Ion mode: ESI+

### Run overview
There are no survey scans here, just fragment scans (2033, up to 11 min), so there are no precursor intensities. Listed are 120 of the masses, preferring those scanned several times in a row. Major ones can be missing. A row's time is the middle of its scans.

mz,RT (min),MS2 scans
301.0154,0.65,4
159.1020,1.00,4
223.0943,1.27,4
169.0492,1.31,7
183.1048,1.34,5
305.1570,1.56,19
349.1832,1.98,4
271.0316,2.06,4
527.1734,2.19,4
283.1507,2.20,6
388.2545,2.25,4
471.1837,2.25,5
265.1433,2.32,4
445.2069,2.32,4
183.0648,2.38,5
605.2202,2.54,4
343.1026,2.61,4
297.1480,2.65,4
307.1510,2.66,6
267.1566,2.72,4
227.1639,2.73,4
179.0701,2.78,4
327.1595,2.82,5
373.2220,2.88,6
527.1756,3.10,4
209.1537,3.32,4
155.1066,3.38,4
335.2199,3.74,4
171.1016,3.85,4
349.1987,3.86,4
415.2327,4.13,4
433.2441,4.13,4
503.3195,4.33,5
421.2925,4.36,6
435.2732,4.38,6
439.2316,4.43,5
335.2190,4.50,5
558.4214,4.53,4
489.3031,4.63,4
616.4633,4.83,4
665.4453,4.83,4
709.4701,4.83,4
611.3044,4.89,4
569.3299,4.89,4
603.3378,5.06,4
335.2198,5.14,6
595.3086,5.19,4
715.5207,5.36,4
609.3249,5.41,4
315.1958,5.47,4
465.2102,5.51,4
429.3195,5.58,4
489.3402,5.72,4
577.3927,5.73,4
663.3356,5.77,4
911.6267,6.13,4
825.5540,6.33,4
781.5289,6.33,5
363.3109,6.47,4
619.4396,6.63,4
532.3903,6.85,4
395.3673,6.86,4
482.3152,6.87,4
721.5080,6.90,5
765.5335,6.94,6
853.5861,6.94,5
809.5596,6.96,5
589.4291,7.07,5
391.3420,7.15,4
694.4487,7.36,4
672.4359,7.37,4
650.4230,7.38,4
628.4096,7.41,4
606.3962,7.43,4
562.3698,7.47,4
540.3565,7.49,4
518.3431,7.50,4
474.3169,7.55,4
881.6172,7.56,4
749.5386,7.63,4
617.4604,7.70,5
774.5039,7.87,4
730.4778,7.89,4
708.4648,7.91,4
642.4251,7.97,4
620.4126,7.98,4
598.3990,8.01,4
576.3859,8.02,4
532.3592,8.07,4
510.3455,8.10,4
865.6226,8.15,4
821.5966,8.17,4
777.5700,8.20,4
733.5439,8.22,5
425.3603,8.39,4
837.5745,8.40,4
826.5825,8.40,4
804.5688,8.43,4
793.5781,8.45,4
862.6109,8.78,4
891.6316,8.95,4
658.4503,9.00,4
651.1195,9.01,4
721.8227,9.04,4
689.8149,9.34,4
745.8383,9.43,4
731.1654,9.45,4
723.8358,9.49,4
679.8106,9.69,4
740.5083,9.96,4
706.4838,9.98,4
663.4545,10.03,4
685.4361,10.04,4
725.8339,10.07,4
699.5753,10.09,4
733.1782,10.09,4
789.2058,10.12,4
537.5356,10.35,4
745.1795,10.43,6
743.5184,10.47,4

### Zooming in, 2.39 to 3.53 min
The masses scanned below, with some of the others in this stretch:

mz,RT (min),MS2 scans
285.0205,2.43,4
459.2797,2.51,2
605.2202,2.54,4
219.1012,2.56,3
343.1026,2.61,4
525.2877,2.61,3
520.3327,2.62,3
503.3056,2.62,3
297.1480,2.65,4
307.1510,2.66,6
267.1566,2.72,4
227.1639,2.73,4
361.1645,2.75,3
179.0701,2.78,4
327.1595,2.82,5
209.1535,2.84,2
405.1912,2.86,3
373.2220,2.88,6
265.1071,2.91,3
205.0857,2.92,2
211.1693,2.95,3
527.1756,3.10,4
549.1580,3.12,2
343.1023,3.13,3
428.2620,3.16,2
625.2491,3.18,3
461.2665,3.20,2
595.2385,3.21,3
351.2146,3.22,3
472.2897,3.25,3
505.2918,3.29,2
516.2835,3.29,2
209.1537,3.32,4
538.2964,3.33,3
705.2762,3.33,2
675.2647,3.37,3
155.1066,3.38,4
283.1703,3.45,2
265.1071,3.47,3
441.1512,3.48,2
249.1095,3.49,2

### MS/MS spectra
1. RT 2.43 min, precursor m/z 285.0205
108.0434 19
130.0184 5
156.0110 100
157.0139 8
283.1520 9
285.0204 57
Best structure, with high confidence: Sulfachloropyridazine, Nc1ccc(S(=O)(=O)Nc2ccc(Cl)nn2)cc1 (C10H9ClN4O2S, [M+H]+). Estimated probability 0.90.
Structure candidates for C10H9ClN4O2S [M+H]+, most likely first:
  Sulfachloropyridazine, Nc1ccc(S(=O)(=O)Nc2ccc(Cl)nn2)cc1, p=90%
  Sulfaclozine, Nc1ccc(S(=O)(=O)Nc2cncc(Cl)n2)cc1, p=4%
  none of these, p=6%

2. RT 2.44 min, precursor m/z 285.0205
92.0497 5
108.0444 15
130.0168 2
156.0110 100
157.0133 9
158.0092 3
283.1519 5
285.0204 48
Best structure, with high confidence: Sulfachloropyridazine, Nc1ccc(S(=O)(=O)Nc2ccc(Cl)nn2)cc1 (C10H9ClN4O2S, [M+H]+). Estimated probability 0.91. Class: Benzene and substituted derivatives.
Structure candidates for C10H9ClN4O2S [M+H]+, most likely first:
  Sulfachloropyridazine, Nc1ccc(S(=O)(=O)Nc2ccc(Cl)nn2)cc1, p=91%
  Sulfaclozine, Nc1ccc(S(=O)(=O)Nc2cncc(Cl)n2)cc1, p=4%
  none of these, p=5%

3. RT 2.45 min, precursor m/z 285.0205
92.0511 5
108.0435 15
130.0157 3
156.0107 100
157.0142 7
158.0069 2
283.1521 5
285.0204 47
Best structure, with high confidence: Sulfachloropyridazine, Nc1ccc(S(=O)(=O)Nc2ccc(Cl)nn2)cc1 (C10H9ClN4O2S, [M+H]+). Estimated probability 0.91. Class: Benzene and substituted derivatives.
Structure candidates for C10H9ClN4O2S [M+H]+, most likely first:
  Sulfachloropyridazine, Nc1ccc(S(=O)(=O)Nc2ccc(Cl)nn2)cc1, p=91%
  Sulfaclozine, Nc1ccc(S(=O)(=O)Nc2cncc(Cl)n2)cc1, p=4%
  none of these, p=5%

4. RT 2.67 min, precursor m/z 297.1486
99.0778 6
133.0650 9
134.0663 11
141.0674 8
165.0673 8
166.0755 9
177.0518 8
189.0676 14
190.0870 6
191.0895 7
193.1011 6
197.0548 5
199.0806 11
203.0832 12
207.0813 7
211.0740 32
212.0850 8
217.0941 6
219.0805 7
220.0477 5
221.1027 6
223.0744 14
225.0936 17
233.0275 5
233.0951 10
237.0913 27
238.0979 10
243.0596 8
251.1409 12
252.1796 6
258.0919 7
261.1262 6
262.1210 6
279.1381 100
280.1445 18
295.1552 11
Ion formula C19H21O3+; adduct and structure open. Estimated probability 1.00.
Structure candidates for C19H20O3 [M+H]+, most likely first:
  Cryptotanshinone, CC1COC2=C1C(=O)C(=O)c1c2ccc2c1CCCC2(C)C, p=26%
  CC1=COC2c3ccc4c(c3C(=O)C(=O)C12)CCCC4(C)C, p=4%
  none of these, p=70%

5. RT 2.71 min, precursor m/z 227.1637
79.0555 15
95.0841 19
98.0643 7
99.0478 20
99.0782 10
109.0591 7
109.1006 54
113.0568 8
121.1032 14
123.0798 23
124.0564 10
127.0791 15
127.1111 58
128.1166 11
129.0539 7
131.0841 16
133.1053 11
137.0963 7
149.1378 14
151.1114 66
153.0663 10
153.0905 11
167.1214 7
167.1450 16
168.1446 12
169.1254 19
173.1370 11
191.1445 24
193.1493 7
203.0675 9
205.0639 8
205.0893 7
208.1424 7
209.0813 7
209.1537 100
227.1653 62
Ion formula C13H23O3+; adduct and structure open. Estimated probability 0.99.

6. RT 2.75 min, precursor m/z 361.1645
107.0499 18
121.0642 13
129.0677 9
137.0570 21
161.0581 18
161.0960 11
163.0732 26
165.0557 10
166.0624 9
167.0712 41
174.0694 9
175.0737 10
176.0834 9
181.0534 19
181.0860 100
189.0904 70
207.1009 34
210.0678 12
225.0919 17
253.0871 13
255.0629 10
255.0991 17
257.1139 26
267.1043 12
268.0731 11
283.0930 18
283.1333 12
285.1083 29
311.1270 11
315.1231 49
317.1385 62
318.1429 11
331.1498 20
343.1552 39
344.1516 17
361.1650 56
Ion formula C20H25O6+; adduct and structure open. Estimated probability 1.00.

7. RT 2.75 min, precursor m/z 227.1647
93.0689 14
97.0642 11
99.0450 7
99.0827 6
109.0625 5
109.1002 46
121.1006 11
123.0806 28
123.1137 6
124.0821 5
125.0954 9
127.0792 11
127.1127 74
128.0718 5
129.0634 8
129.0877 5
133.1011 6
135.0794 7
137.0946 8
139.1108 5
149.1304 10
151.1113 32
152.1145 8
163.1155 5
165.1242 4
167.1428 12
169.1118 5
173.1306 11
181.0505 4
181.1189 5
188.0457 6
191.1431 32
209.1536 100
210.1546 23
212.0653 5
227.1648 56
C13H23O3+; most likely C13H22O3 as [M+H]+. No structure assigned. Estimated probability 0.93.

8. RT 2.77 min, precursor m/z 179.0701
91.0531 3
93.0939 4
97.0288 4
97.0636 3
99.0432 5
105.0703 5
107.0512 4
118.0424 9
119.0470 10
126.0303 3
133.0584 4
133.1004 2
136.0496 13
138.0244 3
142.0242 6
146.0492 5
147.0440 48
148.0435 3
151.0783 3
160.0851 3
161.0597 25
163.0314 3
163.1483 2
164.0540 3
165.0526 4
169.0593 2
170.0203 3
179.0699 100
C10H11O3+; most likely C10H10O3 as [M+H]+. No structure assigned. Estimated probability 0.92.
Structure candidates for C10H10O3 [M+H]+, most likely first:
  Coniferyl aldehyde, COc1cc(C=CC=O)ccc1O, p=35%
  Methyl 4-hydroxycinnamate, COC(=O)C=Cc1ccc(O)cc1, p=12%
  3-(3-hydroxy-4-methoxyphenyl)prop-2-enal, COc1ccc(C=CC=O)cc1O, p=10%
  none of these, p=43%

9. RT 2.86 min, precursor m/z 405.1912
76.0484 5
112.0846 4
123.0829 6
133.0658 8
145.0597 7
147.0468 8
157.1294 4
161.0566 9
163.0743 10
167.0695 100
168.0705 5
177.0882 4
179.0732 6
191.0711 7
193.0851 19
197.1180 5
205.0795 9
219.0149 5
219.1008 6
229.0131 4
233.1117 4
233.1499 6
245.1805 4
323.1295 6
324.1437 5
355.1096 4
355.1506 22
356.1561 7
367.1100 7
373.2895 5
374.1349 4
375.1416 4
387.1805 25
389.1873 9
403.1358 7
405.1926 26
C22H29O7+; most likely C22H28O7 as [M+H]+. No structure assigned. Estimated probability 0.97.
Structure candidates for C22H28O7 [M+H]+, most likely first:
  COc1cc(CCC(=O)CC(O)CCc2cc(OC)c(O)c(OC)c2)ccc1O, p=38%
  COc1cc(CCC(=O)c2c(O)cc(O)c(CCC(C)C)c2O)cc(OC)c1O, p=4%
  none of these, p=58%

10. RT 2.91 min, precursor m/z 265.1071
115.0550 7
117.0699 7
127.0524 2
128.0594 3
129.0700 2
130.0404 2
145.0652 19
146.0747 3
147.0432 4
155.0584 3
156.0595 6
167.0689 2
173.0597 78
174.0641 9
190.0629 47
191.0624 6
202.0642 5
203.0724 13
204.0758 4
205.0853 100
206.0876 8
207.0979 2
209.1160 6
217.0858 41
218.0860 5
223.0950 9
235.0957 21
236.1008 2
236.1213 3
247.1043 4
Ion formula C14H17O5+; adduct and structure open. Estimated probability 1.00.

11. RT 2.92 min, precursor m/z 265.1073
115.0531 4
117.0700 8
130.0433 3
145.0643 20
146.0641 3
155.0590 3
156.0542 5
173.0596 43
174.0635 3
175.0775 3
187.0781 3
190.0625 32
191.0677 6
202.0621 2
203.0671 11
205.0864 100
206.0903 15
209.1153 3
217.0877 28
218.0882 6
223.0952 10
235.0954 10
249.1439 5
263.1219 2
Ion formula C14H17O5+; adduct and structure open. Estimated probability 1.00.

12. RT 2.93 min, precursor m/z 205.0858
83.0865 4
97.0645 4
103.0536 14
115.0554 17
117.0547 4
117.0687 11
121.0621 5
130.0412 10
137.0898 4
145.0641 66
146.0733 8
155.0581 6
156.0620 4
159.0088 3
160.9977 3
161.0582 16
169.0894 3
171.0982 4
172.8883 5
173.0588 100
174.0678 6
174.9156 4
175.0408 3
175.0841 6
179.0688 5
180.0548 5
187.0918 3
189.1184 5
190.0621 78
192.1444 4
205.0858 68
Ion formula C12H13O3+; adduct and structure open. Estimated probability 1.00.

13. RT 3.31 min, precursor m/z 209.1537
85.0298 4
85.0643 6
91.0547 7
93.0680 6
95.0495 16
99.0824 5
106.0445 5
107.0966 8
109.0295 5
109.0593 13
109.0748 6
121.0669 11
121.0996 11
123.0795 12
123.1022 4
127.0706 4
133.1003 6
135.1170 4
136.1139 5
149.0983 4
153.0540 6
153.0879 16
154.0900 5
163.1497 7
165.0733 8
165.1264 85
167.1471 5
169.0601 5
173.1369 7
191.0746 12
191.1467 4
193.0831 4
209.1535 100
Ion formula C13H21O2+; adduct and structure open. Estimated probability 0.98.
Structure candidates for C13H20O2 [M+H]+, most likely first:
  CC1=CC(=O)CC(C)(C)C1=CCC(C)O, p=15%
  CC1=C2CCC3(OCCO3)C2(C)CCC1, p=3%
  none of these, p=82%

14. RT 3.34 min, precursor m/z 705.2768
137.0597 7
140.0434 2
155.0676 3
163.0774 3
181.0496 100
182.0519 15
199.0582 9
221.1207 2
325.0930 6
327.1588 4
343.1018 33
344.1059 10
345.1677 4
Ion formula C35H45O15+; adduct and structure open. Estimated probability 1.00. Class: Lignan glycosides.

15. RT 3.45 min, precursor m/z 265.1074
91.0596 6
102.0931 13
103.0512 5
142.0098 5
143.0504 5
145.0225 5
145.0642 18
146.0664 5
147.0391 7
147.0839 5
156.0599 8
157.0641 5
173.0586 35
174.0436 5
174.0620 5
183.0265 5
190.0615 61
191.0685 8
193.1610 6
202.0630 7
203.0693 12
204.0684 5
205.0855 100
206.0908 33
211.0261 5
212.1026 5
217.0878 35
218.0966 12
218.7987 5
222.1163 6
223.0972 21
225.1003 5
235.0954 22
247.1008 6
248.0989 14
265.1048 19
Losses from the precursor: CH2O to 235.0954, C2H2O to 223.0972, C2H4O2 to 205.0855. Ion formula C14H17O5+; adduct and structure open. This scan alone may not settle the call. Estimated probability 0.98.

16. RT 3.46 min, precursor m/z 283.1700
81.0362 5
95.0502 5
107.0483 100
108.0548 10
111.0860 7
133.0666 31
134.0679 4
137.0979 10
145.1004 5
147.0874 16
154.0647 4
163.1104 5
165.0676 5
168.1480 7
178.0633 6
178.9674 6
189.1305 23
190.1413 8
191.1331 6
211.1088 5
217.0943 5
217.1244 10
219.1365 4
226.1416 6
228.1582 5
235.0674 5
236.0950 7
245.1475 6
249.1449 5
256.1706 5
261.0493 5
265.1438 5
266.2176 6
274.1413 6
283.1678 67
Ion formula probably C19H23O2+. This scan alone may not settle the call. Estimated probability 0.89.
Structure candidates, most likely first:
  4-[1-(4-hydroxyphenyl)-3-methylcyclohexyl]phenol, CC1CCCC(c2ccc(O)cc2)(c2ccc(O)cc2)C1 as [M+H]+, p=4%
  Centrolobol, Oc1ccc(CCCCC(O)CCc2ccc(O)cc2)cc1 as [M+H-H2O]+, p=3%
  4-[1-(4-hydroxyphenyl)-4-methylcyclohexyl]phenol, CC1CCC(c2ccc(O)cc2)(c2ccc(O)cc2)CC1 as [M+H]+, p=3%
  none of these, p=90%

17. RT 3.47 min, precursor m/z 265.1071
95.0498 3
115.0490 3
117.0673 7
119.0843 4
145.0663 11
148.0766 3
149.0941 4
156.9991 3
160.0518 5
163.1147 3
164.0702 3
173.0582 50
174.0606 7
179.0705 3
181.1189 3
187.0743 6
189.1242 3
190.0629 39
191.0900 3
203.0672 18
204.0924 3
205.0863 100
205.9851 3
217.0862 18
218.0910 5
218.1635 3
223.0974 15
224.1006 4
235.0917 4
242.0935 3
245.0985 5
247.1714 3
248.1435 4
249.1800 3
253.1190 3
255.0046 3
Losses from the precursor: C2H2O to 223.0974, C2H4O2 to 205.0863. Ion formula C14H17O5+; adduct and structure open. This scan alone may not settle the call. Estimated probability 0.98.

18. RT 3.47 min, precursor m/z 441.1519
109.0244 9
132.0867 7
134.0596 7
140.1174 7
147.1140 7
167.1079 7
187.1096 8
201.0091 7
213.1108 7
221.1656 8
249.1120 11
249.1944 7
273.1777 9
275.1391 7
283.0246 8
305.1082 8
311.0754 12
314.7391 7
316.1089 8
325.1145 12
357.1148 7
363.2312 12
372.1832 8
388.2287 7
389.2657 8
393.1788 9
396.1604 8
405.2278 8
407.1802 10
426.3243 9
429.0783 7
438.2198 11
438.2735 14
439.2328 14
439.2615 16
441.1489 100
Ion formula probably C22H26NaO8+. This scan alone may not settle the call.

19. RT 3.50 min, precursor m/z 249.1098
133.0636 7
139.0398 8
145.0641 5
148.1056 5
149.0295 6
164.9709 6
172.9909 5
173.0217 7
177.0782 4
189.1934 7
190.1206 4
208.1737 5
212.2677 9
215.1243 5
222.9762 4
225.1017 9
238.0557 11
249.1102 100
Ion formula probably C12H18NaO4+. This scan alone may not settle the call.

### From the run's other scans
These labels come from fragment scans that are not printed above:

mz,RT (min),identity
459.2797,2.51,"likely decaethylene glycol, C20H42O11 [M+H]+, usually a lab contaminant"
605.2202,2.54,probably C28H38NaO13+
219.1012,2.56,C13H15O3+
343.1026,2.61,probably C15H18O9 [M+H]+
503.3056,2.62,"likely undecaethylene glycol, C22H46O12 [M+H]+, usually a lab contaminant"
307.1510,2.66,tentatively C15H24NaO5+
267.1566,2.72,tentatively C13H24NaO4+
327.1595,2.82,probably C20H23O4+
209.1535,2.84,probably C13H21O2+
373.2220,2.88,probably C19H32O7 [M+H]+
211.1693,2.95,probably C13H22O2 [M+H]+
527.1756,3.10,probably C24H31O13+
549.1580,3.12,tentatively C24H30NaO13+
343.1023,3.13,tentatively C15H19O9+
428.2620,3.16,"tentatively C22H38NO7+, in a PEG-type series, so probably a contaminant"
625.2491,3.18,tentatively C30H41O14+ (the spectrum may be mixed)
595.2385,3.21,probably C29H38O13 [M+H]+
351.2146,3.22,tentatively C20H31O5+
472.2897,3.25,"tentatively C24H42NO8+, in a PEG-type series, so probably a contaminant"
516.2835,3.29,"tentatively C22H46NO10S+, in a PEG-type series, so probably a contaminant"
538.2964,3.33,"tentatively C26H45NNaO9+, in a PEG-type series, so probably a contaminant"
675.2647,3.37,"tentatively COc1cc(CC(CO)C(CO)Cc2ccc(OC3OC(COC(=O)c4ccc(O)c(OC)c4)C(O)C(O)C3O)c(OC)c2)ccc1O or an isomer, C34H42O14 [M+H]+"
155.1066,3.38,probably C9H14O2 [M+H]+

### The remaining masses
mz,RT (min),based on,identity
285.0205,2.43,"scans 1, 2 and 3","Sulfachloropyridazine, C10H9ClN4O2S [M+H]+, often an added standard"
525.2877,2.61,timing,"probably [M+Na]+ of the molecule that gives 503.3056 (likely undecaethylene glycol), usually a lab contaminant"
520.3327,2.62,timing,"probably [M+NH4]+ of the molecule that gives 503.3056 (likely undecaethylene glycol), usually a lab contaminant"
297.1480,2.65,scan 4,C19H21O3+
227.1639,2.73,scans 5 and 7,probably C13H22O3 [M+H]+
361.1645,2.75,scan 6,C20H25O6+
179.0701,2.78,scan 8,probably C10H10O3 [M+H]+
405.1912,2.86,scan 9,probably C22H28O7 [M+H]+
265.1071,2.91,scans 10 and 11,C14H17O5+
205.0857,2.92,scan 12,C12H13O3+
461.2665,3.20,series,"probably an ethoxylated polymer, in a series with steps of C2H4O"
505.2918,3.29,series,"probably an ethoxylated polymer, in a series with steps of C2H4O"
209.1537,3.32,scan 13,C13H21O2+
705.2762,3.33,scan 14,C35H45O15+
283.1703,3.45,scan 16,tentatively C19H23O2+
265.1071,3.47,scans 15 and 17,probably C14H17O5+
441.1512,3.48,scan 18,tentatively C22H26NaO8+
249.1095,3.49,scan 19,tentatively C12H18NaO4+

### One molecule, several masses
- At 2.62 min, 3 masses probably come from one molecule, likely undecaethylene glycol (C22H46O12), usually a lab contaminant: 503.3056 [M+H]+, 525.2877 [M+Na]+ and 520.3327 [M+NH4]+.